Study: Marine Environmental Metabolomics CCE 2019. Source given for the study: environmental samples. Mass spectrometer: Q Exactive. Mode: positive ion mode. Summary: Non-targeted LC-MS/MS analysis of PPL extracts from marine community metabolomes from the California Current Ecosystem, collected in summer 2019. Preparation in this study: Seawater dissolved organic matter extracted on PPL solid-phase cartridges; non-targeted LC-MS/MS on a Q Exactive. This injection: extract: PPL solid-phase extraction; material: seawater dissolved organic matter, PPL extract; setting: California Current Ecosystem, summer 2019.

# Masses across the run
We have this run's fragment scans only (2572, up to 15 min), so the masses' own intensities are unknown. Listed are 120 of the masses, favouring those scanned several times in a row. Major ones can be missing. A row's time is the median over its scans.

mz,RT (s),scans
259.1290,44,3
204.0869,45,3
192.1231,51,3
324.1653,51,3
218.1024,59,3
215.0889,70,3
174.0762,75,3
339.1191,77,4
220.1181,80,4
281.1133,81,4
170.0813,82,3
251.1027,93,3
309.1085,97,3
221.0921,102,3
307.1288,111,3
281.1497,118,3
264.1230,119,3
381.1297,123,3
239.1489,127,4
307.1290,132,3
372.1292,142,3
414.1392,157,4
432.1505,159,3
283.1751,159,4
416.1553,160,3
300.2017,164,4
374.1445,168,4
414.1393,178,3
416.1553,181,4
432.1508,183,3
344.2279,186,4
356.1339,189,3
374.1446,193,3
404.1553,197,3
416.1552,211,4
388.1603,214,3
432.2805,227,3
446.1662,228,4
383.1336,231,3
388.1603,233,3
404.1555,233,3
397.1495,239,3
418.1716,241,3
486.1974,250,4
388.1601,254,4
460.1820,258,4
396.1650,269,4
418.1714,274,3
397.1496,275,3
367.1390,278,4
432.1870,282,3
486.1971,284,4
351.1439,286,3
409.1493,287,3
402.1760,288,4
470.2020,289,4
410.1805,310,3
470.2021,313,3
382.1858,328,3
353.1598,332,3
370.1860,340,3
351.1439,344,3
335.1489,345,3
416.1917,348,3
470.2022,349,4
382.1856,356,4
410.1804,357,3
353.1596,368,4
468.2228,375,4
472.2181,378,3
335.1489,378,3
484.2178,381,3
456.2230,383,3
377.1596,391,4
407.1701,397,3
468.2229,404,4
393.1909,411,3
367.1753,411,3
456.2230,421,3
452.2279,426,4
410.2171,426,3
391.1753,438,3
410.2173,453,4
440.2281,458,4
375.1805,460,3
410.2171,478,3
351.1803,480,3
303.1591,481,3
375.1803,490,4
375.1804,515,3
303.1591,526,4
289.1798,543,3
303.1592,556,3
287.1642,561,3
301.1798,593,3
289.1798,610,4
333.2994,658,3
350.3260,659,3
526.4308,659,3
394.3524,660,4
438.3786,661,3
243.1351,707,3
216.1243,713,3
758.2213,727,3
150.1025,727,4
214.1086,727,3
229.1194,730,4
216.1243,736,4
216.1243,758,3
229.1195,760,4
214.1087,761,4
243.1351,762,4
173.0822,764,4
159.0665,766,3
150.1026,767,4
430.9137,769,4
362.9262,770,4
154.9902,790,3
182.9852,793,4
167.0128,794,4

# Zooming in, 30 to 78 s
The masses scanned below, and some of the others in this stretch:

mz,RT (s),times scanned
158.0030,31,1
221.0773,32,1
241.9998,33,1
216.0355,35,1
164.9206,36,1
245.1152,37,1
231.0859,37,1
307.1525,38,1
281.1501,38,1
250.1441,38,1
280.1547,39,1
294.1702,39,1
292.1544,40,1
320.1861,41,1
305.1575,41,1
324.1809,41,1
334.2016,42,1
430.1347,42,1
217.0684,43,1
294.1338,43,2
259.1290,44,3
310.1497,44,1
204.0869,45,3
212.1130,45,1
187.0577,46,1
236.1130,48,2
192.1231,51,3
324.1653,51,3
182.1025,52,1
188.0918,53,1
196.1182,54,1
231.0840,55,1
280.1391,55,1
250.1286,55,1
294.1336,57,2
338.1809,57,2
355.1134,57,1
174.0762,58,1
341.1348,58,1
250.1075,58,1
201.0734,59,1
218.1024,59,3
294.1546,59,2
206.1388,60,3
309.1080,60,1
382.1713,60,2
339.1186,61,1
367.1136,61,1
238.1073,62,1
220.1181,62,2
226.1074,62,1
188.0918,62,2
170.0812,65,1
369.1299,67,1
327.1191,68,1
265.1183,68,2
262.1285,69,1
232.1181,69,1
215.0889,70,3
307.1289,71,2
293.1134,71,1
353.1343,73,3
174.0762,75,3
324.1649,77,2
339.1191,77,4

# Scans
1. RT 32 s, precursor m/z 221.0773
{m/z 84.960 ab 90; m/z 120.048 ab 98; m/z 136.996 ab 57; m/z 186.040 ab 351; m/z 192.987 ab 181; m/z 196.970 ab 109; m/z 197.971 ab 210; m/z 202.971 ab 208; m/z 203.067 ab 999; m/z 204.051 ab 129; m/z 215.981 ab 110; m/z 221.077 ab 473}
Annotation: Precursor loses NH3 to 204.051, H2O to 203.067, H2O + NH3 to 186.040. Formula: undetermined. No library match.

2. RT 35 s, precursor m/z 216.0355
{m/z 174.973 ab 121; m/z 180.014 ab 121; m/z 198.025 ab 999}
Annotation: Precursor loses H2O to 198.025, 2 H2O to 180.014. Formula: undetermined. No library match.

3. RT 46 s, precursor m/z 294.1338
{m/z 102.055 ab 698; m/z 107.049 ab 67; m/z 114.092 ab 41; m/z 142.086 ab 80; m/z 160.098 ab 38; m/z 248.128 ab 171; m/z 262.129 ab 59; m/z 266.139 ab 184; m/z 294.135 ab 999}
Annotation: The ion is C15H20NO5+. Confidence 1.00.
Assigned peaks: m/z 294.135 C15H20NO5+ precursor; m/z 266.139 C14H20NO4+; m/z 248.128 C14H18NO3+; m/z 160.098 C7H14NO3+; m/z 142.086 C7H12NO2+; m/z 114.092 C6H12NO+; m/z 107.049 C7H7O+; m/z 102.055 C4H8NO2+

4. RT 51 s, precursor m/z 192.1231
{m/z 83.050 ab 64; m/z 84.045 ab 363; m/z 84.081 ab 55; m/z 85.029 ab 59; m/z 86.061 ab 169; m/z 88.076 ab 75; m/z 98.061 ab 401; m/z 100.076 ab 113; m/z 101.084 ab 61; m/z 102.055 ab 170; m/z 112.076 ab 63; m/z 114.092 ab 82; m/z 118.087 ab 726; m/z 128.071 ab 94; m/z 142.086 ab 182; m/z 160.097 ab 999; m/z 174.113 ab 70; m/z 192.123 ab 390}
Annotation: The ion is C8H18NO4+. Confidence 1.00.
Assigned peaks: m/z 192.123 C8H18NO4+ precursor; m/z 174.113 C8H16NO3+; m/z 160.097 C7H14NO3+; m/z 142.086 C7H12NO2+; m/z 128.071 C6H10NO2+; m/z 118.087 C5H12NO2+; m/z 114.092 C6H12NO+; m/z 112.076 C6H10NO+; m/z 102.055 C4H8NO2+; m/z 100.076 C5H10NO+; m/z 98.061 C5H8NO+; m/z 88.076 C4H10NO+; m/z 86.061 C4H8NO+; m/z 85.029 C4H5O2+; m/z 84.081 C5H10N+; m/z 84.045 C4H6NO+; m/z 83.050 C5H7O+

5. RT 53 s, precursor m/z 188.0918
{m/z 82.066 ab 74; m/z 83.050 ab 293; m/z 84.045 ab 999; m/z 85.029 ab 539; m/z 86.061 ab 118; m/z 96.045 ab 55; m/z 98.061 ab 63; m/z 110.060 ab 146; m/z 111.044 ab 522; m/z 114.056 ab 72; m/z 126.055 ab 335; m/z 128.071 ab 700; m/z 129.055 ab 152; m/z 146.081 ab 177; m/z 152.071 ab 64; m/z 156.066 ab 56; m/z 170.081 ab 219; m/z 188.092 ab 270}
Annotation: The ion is C8H14NO4+. Confidence 1.00.
Assigned peaks: m/z 188.092 C8H14NO4+ precursor; m/z 170.081 C8H12NO3+; m/z 156.066 C7H10NO3+; m/z 152.071 C8H10NO2+; m/z 146.081 C6H12NO3+; m/z 129.055 C6H9O3+; m/z 128.071 C6H10NO2+; m/z 126.055 C6H8NO2+; m/z 114.056 C5H8NO2+; m/z 111.044 C6H7O2+; m/z 110.060 C6H8NO+; m/z 98.061 C5H8NO+; m/z 96.045 C5H6NO+; m/z 86.061 C4H8NO+; m/z 85.029 C4H5O2+; m/z 84.045 C4H6NO+; m/z 83.050 C5H7O+; m/z 82.066 C5H8N+

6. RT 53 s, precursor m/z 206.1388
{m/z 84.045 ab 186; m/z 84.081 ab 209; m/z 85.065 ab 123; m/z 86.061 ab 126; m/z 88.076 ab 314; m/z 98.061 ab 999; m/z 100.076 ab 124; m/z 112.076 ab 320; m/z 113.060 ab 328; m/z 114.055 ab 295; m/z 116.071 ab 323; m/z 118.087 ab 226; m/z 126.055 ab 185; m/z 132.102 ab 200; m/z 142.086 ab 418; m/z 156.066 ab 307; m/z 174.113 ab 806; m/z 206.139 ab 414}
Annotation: The ion is C9H20NO4+. Confidence 0.94.
Assigned peaks: m/z 206.139 C9H20NO4+ precursor; m/z 174.113 C8H16NO3+; m/z 142.086 C7H12NO2+; m/z 132.102 C6H14NO2+; m/z 126.055 C6H8NO2+; m/z 118.087 C5H12NO2+; m/z 116.071 C5H10NO2+; m/z 113.060 C6H9O2+; m/z 112.076 C6H10NO+; m/z 100.076 C5H10NO+; m/z 98.061 C5H8NO+; m/z 88.076 C4H10NO+; m/z 86.061 C4H8NO+; m/z 85.065 C5H9O+; m/z 84.081 C5H10N+; m/z 84.045 C4H6NO+

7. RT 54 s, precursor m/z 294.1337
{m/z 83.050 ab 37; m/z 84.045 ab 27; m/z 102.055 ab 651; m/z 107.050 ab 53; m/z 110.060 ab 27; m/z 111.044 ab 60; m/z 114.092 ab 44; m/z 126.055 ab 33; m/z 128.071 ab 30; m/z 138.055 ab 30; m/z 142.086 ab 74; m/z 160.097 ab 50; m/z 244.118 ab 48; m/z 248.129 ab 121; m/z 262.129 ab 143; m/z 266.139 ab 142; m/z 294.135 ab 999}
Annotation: The ion is C15H20NO5+. Confidence 1.00.
Assigned peaks: m/z 294.135 C15H20NO5+ precursor; m/z 266.139 C14H20NO4+; m/z 248.129 C14H18NO3+; m/z 244.118 C11H18NO5+; m/z 160.097 C7H14NO3+; m/z 142.086 C7H12NO2+; m/z 138.055 C7H8NO2+; m/z 128.071 C6H10NO2+; m/z 126.055 C6H8NO2+; m/z 114.092 C6H12NO+; m/z 111.044 C6H7O2+; m/z 110.060 C6H8NO+; m/z 107.050 C7H7O+; m/z 102.055 C4H8NO2+; m/z 84.045 C4H6NO+; m/z 83.050 C5H7O+

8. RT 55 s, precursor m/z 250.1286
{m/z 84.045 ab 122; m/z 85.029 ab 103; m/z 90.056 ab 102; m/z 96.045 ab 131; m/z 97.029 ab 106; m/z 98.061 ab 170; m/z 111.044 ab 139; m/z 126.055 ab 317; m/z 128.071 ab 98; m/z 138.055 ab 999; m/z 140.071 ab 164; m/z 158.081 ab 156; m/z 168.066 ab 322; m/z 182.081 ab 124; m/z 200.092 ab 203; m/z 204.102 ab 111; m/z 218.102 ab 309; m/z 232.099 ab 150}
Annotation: [M+H]+ of C10H19NO6; a weak lead is COC1OC(CO)C(OC)C(O)C1NC(C)=O or something close to it. Confidence 0.50.
Assigned peaks: m/z 218.102 C9H16NO5+; m/z 200.092 C9H14NO4+; m/z 182.081 C9H12NO3+; m/z 168.066 C8H10NO3+; m/z 158.081 C7H12NO3+; m/z 140.071 C7H10NO2+; m/z 138.055 C7H8NO2+; m/z 128.071 C6H10NO2+; m/z 126.055 C6H8NO2+; m/z 111.044 C6H7O2+; m/z 98.061 C5H8NO+; m/z 97.029 C5H5O2+; m/z 96.045 C5H6NO+; m/z 90.056 C3H8NO2+; m/z 85.029 C4H5O2+; m/z 84.045 C4H6NO+

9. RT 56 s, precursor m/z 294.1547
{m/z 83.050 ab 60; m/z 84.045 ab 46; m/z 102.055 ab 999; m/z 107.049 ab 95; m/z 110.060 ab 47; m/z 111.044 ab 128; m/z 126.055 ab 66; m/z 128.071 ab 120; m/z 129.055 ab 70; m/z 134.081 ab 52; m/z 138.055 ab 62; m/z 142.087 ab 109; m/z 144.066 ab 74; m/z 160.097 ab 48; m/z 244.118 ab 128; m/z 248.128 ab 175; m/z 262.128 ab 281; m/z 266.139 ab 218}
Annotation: Tentative composition C12H24NO7+. Confidence 0.82.
Assigned peaks: m/z 244.118 C11H18NO5+; m/z 160.097 C7H14NO3+; m/z 144.066 C6H10NO3+; m/z 142.087 C7H12NO2+; m/z 138.055 C7H8NO2+; m/z 134.081 C5H12NO3+; m/z 129.055 C6H9O3+; m/z 128.071 C6H10NO2+; m/z 126.055 C6H8NO2+; m/z 111.044 C6H7O2+; m/z 110.060 C6H8NO+; m/z 107.049 C7H7O+; m/z 102.055 C4H8NO2+; m/z 84.045 C4H6NO+; m/z 83.050 C5H7O+

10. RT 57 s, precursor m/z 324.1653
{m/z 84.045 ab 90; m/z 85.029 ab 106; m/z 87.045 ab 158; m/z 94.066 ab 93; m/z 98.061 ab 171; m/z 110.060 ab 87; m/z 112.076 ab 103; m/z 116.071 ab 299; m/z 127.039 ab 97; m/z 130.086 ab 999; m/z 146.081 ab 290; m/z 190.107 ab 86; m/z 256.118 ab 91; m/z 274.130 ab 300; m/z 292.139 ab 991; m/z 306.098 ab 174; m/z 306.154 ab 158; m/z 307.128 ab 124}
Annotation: Ion C13H26NO8+, likely [M+H]+ of C13H25NO8; structure open. Confidence 0.97.
Assigned peaks: m/z 274.130 C12H20NO6+; m/z 256.118 C12H18NO5+; m/z 190.107 C8H16NO4+; m/z 146.081 C6H12NO3+; m/z 130.086 C6H12NO2+; m/z 127.039 C6H7O3+; m/z 116.071 C5H10NO2+; m/z 112.076 C6H10NO+; m/z 110.060 C6H8NO+; m/z 98.061 C5H8NO+; m/z 94.066 C6H8N+; m/z 87.045 C4H7O2+; m/z 85.029 C4H5O2+; m/z 84.045 C4H6NO+

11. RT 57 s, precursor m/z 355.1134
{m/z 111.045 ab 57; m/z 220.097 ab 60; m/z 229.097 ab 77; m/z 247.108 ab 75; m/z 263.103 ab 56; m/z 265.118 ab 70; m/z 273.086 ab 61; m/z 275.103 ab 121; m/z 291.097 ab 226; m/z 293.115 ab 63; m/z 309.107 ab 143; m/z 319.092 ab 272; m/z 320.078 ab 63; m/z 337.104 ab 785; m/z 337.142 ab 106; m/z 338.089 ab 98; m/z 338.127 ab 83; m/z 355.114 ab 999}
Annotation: Ion C15H19N2O8+, likely [M+H]+ of C15H18N2O8; structure open. Confidence 0.85.
Assigned peaks: m/z 355.114 C15H19N2O8+ precursor; m/z 338.089 C15H16NO8+; m/z 337.104 C15H17N2O7+; m/z 320.078 C15H14NO7+; m/z 293.115 C14H17N2O5+; m/z 291.097 C11H17NO8+•; m/z 275.103 C14H15N2O4+; m/z 265.118 C13H17N2O4+; m/z 247.108 C13H15N2O3+; m/z 229.097 C13H13N2O2+; m/z 220.097 C12H14NO3+; m/z 111.045 C6H7O2+

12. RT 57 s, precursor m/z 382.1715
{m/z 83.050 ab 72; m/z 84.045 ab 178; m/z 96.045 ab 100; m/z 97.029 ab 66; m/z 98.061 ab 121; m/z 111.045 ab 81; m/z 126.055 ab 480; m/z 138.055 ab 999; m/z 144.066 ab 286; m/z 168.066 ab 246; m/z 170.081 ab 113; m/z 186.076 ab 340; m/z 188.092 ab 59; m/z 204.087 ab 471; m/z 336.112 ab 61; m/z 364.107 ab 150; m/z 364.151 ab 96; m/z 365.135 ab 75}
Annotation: Ion C15H28NO10+, likely [M+H]+ of C15H27NO10; structure open. Confidence 0.96.
Assigned peaks: m/z 204.087 C8H14NO5+; m/z 188.092 C8H14NO4+; m/z 186.076 C8H12NO4+; m/z 170.081 C8H12NO3+; m/z 168.066 C8H10NO3+; m/z 144.066 C6H10NO3+; m/z 138.055 C7H8NO2+; m/z 126.055 C6H8NO2+; m/z 111.045 C6H7O2+; m/z 98.061 C5H8NO+; m/z 97.029 C5H5O2+; m/z 96.045 C5H6NO+; m/z 84.045 C4H6NO+; m/z 83.050 C5H7O+

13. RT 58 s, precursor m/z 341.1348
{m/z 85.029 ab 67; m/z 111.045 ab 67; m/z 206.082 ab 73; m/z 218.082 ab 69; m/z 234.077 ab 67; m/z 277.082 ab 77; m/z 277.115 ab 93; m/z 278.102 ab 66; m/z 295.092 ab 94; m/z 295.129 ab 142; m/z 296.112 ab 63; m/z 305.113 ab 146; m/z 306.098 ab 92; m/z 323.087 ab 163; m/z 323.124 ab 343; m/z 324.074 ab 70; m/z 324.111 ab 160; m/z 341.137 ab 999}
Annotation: Ion C15H21N2O7+, likely [M+H]+ of C15H20N2O7; structure open. Confidence 0.84. Likely class: Carboxylic acids and derivatives.
Assigned peaks: m/z 341.137 C15H21N2O7+ precursor; m/z 323.124 C15H19N2O6+; m/z 306.098 C15H16NO6+; m/z 295.129 C14H19N2O5+; m/z 234.077 C12H12NO4+; m/z 218.082 C12H12NO3+; m/z 206.082 C11H12NO3+; m/z 111.045 C6H7O2+; m/z 85.029 C4H5O2+

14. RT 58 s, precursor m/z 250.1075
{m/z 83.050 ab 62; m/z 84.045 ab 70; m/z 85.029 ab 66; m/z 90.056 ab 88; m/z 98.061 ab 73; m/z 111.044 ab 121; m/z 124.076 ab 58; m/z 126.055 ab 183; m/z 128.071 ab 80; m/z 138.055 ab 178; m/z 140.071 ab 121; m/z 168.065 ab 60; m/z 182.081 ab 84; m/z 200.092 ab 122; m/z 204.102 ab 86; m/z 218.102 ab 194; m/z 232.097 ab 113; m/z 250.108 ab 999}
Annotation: The ion is C13H16NO4+. Confidence 0.99.
Assigned peaks: m/z 250.108 C13H16NO4+ precursor; m/z 232.097 C13H14NO3+; m/z 204.102 C12H14NO2+; m/z 200.092 C9H14NO4+; m/z 182.081 C9H12NO3+; m/z 168.065 C8H10NO3+; m/z 140.071 C7H10NO2+; m/z 138.055 C7H8NO2+; m/z 128.071 C6H10NO2+; m/z 126.055 C6H8NO2+; m/z 124.076 C7H10NO+; m/z 111.044 C6H7O2+; m/z 98.061 C5H8NO+; m/z 90.056 C3H8NO2+; m/z 85.029 C4H5O2+; m/z 84.045 C4H6NO+; m/z 83.050 C5H7O+

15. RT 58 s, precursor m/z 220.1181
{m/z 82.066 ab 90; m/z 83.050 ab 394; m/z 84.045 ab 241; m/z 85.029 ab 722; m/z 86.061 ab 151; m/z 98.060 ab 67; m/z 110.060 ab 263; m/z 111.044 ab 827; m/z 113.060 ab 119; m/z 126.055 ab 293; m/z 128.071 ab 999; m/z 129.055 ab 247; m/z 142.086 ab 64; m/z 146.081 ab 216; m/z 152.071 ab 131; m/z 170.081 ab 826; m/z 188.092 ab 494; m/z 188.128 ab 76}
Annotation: Ion C9H18NO5+, likely [M+H]+ of C9H17NO5; structure open. Confidence 0.99.
Assigned peaks: m/z 188.092 C8H14NO4+; m/z 170.081 C8H12NO3+; m/z 152.071 C8H10NO2+; m/z 146.081 C6H12NO3+; m/z 142.086 C7H12NO2+; m/z 129.055 C6H9O3+; m/z 128.071 C6H10NO2+; m/z 126.055 C6H8NO2+; m/z 113.060 C6H9O2+; m/z 111.044 C6H7O2+; m/z 110.060 C6H8NO+; m/z 98.060 C5H8NO+; m/z 86.061 C4H8NO+; m/z 85.029 C4H5O2+; m/z 84.045 C4H6NO+; m/z 83.050 C5H7O+; m/z 82.066 C5H8N+

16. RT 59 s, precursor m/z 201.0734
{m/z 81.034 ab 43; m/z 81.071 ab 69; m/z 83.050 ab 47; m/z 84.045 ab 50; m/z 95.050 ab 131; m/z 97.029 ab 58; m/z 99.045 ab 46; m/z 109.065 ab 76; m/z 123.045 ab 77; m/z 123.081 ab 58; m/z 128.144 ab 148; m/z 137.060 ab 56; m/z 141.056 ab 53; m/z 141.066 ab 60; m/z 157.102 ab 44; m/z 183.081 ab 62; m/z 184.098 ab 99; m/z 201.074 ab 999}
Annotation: By mass alone: 141.066 C6H9N2O2+. Formula: undetermined. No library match.

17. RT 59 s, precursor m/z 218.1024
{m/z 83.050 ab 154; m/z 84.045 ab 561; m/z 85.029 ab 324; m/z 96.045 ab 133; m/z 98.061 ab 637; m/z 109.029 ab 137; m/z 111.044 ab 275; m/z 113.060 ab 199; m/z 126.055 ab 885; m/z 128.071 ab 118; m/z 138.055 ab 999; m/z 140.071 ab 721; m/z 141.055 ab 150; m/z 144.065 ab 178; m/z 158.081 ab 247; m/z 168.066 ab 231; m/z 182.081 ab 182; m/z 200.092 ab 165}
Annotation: The ion is C9H16NO5+. Confidence 1.00.
Assigned peaks: m/z 200.092 C9H14NO4+; m/z 182.081 C9H12NO3+; m/z 168.066 C8H10NO3+; m/z 158.081 C7H12NO3+; m/z 144.065 C6H10NO3+; m/z 141.055 C7H9O3+; m/z 140.071 C7H10NO2+; m/z 138.055 C7H8NO2+; m/z 128.071 C6H10NO2+; m/z 126.055 C6H8NO2+; m/z 113.060 C6H9O2+; m/z 111.044 C6H7O2+; m/z 109.029 C6H5O2+; m/z 98.061 C5H8NO+; m/z 96.045 C5H6NO+; m/z 85.029 C4H5O2+; m/z 84.045 C4H6NO+; m/z 83.050 C5H7O+

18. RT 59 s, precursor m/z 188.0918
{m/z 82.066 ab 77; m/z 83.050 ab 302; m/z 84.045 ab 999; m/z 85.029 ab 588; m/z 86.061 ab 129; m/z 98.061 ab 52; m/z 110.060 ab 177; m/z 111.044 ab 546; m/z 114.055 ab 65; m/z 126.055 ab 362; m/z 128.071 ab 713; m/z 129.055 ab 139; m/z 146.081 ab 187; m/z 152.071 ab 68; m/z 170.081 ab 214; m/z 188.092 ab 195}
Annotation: The ion is C8H14NO4+. Confidence 1.00. Likely class: Organooxygen compounds. May be an in-source fragment.
Assigned peaks: m/z 188.092 C8H14NO4+ precursor; m/z 170.081 C8H12NO3+; m/z 152.071 C8H10NO2+; m/z 146.081 C6H12NO3+; m/z 129.055 C6H9O3+; m/z 128.071 C6H10NO2+; m/z 126.055 C6H8NO2+; m/z 114.055 C5H8NO2+; m/z 111.044 C6H7O2+; m/z 110.060 C6H8NO+; m/z 98.061 C5H8NO+; m/z 86.061 C4H8NO+; m/z 85.029 C4H5O2+; m/z 84.045 C4H6NO+; m/z 83.050 C5H7O+; m/z 82.066 C5H8N+

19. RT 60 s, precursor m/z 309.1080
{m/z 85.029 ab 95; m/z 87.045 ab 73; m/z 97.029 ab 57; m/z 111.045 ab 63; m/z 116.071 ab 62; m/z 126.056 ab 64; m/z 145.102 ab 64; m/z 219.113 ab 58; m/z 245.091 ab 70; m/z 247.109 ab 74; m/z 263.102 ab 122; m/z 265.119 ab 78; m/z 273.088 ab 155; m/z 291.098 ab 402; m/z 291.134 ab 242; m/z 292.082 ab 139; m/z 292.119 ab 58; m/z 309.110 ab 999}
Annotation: Ion C14H17N2O6+, likely [M+H]+ of C14H16N2O6; structure open. Confidence 0.81.
Possible structures for C14H16N2O6 [M+H]+ (probability): Indicaxanthin, O=C([O-])C1=CC(=CC=[N+]2CCCC2C(=O)O)CC(C(=O)O)N1, p=10%; not listed, p=90%
Assigned peaks: m/z 309.110 C14H17N2O6+ precursor; m/z 292.082 C14H14NO6+; m/z 291.098 C14H15N2O5+; m/z 273.088 C14H13N2O4+; m/z 265.119 C13H17N2O4+; m/z 247.109 C13H15N2O3+; m/z 245.091 C10H15NO6+•; m/z 219.113 C12H15N2O2+; m/z 126.056 C6H8NO2+; m/z 116.071 C5H10NO2+; m/z 111.045 C6H7O2+; m/z 97.029 C5H5O2+; m/z 87.045 C4H7O2+; m/z 85.029 C4H5O2+

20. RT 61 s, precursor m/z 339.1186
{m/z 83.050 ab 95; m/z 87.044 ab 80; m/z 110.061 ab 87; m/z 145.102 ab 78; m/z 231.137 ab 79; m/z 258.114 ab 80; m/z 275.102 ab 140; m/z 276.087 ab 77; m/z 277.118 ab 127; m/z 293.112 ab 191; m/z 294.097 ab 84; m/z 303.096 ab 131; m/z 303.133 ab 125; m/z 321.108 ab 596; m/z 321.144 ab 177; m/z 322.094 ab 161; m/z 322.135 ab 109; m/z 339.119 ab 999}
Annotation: The ion is C15H19N2O7+.

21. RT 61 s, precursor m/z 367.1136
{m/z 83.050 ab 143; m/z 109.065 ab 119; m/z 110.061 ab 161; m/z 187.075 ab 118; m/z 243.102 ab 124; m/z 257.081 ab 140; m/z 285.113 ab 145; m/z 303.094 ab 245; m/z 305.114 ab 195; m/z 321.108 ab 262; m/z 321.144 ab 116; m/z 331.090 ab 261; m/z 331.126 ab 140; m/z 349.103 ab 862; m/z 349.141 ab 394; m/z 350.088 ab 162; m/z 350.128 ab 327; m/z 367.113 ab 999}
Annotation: The ion is C16H19N2O8+.

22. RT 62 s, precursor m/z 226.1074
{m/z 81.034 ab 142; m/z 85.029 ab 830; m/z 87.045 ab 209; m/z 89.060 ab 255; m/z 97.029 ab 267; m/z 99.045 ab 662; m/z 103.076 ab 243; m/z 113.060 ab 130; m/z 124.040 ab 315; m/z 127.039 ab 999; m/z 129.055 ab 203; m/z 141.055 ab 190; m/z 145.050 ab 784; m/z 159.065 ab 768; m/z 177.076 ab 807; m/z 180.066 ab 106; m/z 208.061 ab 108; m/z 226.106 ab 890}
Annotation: Precursor loses C2H6O to 180.066. By mass alone: 127.039 C6H7O3+, 124.040 C6H6NO2+, 113.060 C6H9O2+, 103.076 C5H11O2+, 99.045 C5H7O2+, 97.029 C5H5O2+, 89.060 C4H9O2+, 87.045 C4H7O2+, 85.029 C4H5O2+, 81.034 C5H5O+. Possible markers: 89.060 (polyethylene glycol unit). Formula: undetermined. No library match.

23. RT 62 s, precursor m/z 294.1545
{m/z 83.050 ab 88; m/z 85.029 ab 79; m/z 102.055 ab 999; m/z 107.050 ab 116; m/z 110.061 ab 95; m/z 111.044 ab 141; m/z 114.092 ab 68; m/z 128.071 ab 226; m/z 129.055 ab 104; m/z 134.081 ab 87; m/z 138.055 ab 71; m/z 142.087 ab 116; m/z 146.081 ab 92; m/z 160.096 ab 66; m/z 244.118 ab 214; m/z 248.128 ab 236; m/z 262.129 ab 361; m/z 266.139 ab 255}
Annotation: Ion C12H24NO7+, likely [M+H]+ of C12H23NO7; structure open. Confidence 0.82.
Assigned peaks: m/z 262.129 C11H20NO6+; m/z 244.118 C11H18NO5+; m/z 160.096 C7H14NO3+; m/z 146.081 C6H12NO3+; m/z 142.087 C7H12NO2+; m/z 138.055 C7H8NO2+; m/z 134.081 C5H12NO3+; m/z 129.055 C6H9O3+; m/z 128.071 C6H10NO2+; m/z 114.092 C6H12NO+; m/z 111.044 C6H7O2+; m/z 110.061 C6H8NO+; m/z 107.050 C7H7O+; m/z 102.055 C4H8NO2+; m/z 85.029 C4H5O2+; m/z 83.050 C5H7O+

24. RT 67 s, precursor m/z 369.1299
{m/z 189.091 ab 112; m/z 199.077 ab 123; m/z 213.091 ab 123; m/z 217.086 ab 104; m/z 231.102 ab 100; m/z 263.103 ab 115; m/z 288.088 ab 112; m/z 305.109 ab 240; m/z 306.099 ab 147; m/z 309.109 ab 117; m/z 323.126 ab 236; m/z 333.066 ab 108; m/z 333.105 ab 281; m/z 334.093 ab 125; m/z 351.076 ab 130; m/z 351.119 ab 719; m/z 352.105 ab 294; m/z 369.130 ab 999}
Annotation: Tentative composition C16H21N2O8+. This scan alone may not settle the call. Confidence 0.90.
Assigned peaks: m/z 369.130 C16H21N2O8+ precursor; m/z 352.105 C16H18NO8+; m/z 351.119 C16H19N2O7+; m/z 334.093 C16H16NO7+; m/z 323.126 C15H19N2O6+; m/z 309.109 C14H17N2O6+; m/z 288.088 C15H14NO5+; m/z 263.103 C13H15N2O4+; m/z 231.102 C14H15O3+; m/z 217.086 C13H13O3+; m/z 213.091 C14H13O2+; m/z 199.077 C13H11O2+; m/z 189.091 C12H13O2+

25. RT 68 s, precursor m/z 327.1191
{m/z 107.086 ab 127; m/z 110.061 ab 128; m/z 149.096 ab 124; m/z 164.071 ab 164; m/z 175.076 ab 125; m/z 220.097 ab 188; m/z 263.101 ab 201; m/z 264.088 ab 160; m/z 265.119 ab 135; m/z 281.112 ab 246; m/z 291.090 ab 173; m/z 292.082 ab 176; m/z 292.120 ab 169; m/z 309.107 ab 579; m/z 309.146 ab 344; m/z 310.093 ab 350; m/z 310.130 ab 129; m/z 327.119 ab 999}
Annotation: The ion is C14H19N2O7+. Confidence 0.95.
Assigned peaks: m/z 327.119 C14H19N2O7+ precursor; m/z 310.093 C14H16NO7+; m/z 292.082 C14H14NO6+; m/z 265.119 C13H17N2O4+; m/z 264.088 C13H14NO5+; m/z 220.097 C12H14NO3+; m/z 175.076 C11H11O2+; m/z 164.071 C9H10NO2+; m/z 149.096 C10H13O+; m/z 110.061 C6H8NO+; m/z 107.086 C8H11+

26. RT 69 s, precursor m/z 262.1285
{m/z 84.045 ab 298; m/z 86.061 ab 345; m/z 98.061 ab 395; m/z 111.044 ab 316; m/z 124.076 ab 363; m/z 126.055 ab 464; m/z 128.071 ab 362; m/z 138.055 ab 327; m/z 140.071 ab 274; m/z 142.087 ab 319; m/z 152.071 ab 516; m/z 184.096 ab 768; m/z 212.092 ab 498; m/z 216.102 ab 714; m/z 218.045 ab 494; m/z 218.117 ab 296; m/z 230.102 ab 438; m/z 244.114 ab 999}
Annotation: Ion C11H20NO6+, likely [M+H]+ of C11H19NO6; structure open. Confidence 0.83.
Assigned peaks: m/z 230.102 C10H16NO5+; m/z 212.092 C10H14NO4+; m/z 152.071 C8H10NO2+; m/z 142.087 C7H12NO2+; m/z 140.071 C7H10NO2+; m/z 138.055 C7H8NO2+; m/z 128.071 C6H10NO2+; m/z 126.055 C6H8NO2+; m/z 124.076 C7H10NO+; m/z 111.044 C6H7O2+; m/z 98.061 C5H8NO+; m/z 86.061 C4H8NO+; m/z 84.045 C4H6NO+

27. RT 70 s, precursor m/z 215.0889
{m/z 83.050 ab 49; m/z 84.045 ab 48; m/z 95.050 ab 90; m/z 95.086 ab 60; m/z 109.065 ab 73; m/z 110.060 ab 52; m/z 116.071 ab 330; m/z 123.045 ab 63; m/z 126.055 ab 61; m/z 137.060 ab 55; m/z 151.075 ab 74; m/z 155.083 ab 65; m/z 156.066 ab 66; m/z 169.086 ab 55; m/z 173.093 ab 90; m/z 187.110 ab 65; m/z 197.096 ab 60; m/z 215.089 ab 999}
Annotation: Ion C8H16NaO5+, likely [M+Na]+ of C8H16O5; structure open.

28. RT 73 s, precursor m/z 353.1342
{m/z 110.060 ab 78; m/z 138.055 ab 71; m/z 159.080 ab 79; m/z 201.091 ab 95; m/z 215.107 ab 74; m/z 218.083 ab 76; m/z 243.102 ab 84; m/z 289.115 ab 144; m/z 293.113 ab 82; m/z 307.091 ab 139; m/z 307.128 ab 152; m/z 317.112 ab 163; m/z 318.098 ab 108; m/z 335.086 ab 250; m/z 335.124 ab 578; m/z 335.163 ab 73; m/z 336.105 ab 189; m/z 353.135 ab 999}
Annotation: Tentative composition C16H21N2O7+. Confidence 0.75.
Assigned peaks: m/z 353.135 C16H21N2O7+ precursor; m/z 335.124 C16H19N2O6+; m/z 318.098 C16H16NO6+; m/z 243.102 C15H15O3+; m/z 218.083 C12H12NO3+; m/z 215.107 C14H15O2+; m/z 201.091 C13H13O2+; m/z 159.080 C11H11O+; m/z 138.055 C7H8NO2+; m/z 110.060 C6H8NO+

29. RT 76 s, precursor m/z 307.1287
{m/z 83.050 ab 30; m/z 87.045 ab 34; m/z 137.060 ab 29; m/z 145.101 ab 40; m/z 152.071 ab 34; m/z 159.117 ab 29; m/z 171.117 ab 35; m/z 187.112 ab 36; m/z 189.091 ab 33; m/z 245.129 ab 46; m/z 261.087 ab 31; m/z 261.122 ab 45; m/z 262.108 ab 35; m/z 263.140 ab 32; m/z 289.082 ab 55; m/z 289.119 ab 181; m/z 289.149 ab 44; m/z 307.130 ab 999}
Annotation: Ion C15H19N2O5+, likely [M+H]+ of C15H18N2O5; structure open. Confidence 0.74.
Assigned peaks: m/z 307.130 C15H19N2O5+ precursor; m/z 289.119 C15H17N2O4+; m/z 263.140 C14H19N2O3+; m/z 262.108 C14H16NO4+; m/z 261.087 C13H13N2O4+; m/z 245.129 C14H17N2O2+; m/z 189.091 C12H13O2+; m/z 187.112 C13H15O+; m/z 171.117 C13H15+; m/z 159.117 C12H15+; m/z 152.071 C8H10NO2+; m/z 137.060 C8H9O2+; m/z 87.045 C4H7O2+; m/z 83.050 C5H7O+

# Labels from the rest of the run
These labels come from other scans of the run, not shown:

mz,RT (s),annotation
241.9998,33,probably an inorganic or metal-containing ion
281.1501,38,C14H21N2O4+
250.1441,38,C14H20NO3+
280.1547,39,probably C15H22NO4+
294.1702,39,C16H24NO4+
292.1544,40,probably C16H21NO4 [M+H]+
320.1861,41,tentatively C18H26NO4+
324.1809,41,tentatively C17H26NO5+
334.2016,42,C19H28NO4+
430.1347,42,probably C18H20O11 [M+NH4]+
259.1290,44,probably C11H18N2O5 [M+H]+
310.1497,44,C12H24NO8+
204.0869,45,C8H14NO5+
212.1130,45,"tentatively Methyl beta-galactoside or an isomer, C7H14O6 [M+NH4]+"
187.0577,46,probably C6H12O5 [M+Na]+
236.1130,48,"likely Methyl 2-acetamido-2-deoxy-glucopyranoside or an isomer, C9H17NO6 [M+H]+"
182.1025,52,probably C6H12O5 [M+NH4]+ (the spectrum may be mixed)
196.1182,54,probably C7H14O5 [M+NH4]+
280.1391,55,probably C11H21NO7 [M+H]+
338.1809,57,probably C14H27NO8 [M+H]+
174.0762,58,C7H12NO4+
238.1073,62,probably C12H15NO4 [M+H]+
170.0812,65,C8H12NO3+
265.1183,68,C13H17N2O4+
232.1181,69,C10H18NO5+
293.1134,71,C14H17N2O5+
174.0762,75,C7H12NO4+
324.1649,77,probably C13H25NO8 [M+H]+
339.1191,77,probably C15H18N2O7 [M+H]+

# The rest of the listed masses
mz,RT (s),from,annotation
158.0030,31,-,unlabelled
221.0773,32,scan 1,unlabelled
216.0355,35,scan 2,unlabelled
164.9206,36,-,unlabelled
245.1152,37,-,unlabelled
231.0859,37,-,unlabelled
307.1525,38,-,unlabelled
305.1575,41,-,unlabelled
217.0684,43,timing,probably [M+Na]+ of the molecule that gives 212.1130 (tentatively Methyl beta-galactoside or an isomer)
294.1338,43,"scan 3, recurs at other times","C15H20NO5+ (perhaps background, or a peak's tail)"
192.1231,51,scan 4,C8H18NO4+
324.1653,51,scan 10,probably C13H25NO8 [M+H]+
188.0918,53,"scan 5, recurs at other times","C8H14NO4+ (perhaps background, or a peak's tail)"
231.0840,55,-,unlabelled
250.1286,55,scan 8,"tentatively COC1OC(CO)C(OC)C(O)C1NC(C)=O or an isomer, C10H19NO6 [M+H]+"
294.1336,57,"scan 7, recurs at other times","C15H20NO5+ (perhaps background, or a peak's tail)"
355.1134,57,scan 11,probably C15H18N2O8 [M+H]+
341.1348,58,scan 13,probably C15H20N2O7 [M+H]+
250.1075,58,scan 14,C13H16NO4+
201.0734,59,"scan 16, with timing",probably [M+Na]+ of the molecule that gives 196.1182 (C7H14O5)
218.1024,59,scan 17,C9H16NO5+
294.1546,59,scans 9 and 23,probably C12H23NO7 [M+H]+
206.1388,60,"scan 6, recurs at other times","C9H20NO4+ (perhaps background, or a peak's tail)"
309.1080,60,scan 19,probably C14H16N2O6 [M+H]+
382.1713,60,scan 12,probably C15H27NO10 [M+H]+
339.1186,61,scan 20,probably C15H19N2O7+
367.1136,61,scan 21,probably C16H19N2O8+
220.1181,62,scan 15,probably C9H17NO5 [M+H]+
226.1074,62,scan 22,unlabelled
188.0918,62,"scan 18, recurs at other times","C8H14NO4+ (perhaps background, or a peak's tail)"
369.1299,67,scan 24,tentatively C16H21N2O8+
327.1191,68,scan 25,C14H19N2O7+
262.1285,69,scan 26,probably C11H19NO6 [M+H]+
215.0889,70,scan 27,probably C8H16O5 [M+Na]+
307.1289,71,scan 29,probably C15H18N2O5 [M+H]+
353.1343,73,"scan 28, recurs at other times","tentatively C16H21N2O7+ (perhaps background, or a peak's tail)"

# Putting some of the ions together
- At 45 s, 2 masses probably come from one molecule, tentatively Methyl beta-galactoside or an isomer (C7H14O6): 212.1130 [M+NH4]+ and 217.0684 [M+Na]+.
- At 54 s, 2 masses probably come from one molecule, C7H14O5: 196.1182 [M+NH4]+ and 201.0734 [M+Na]+.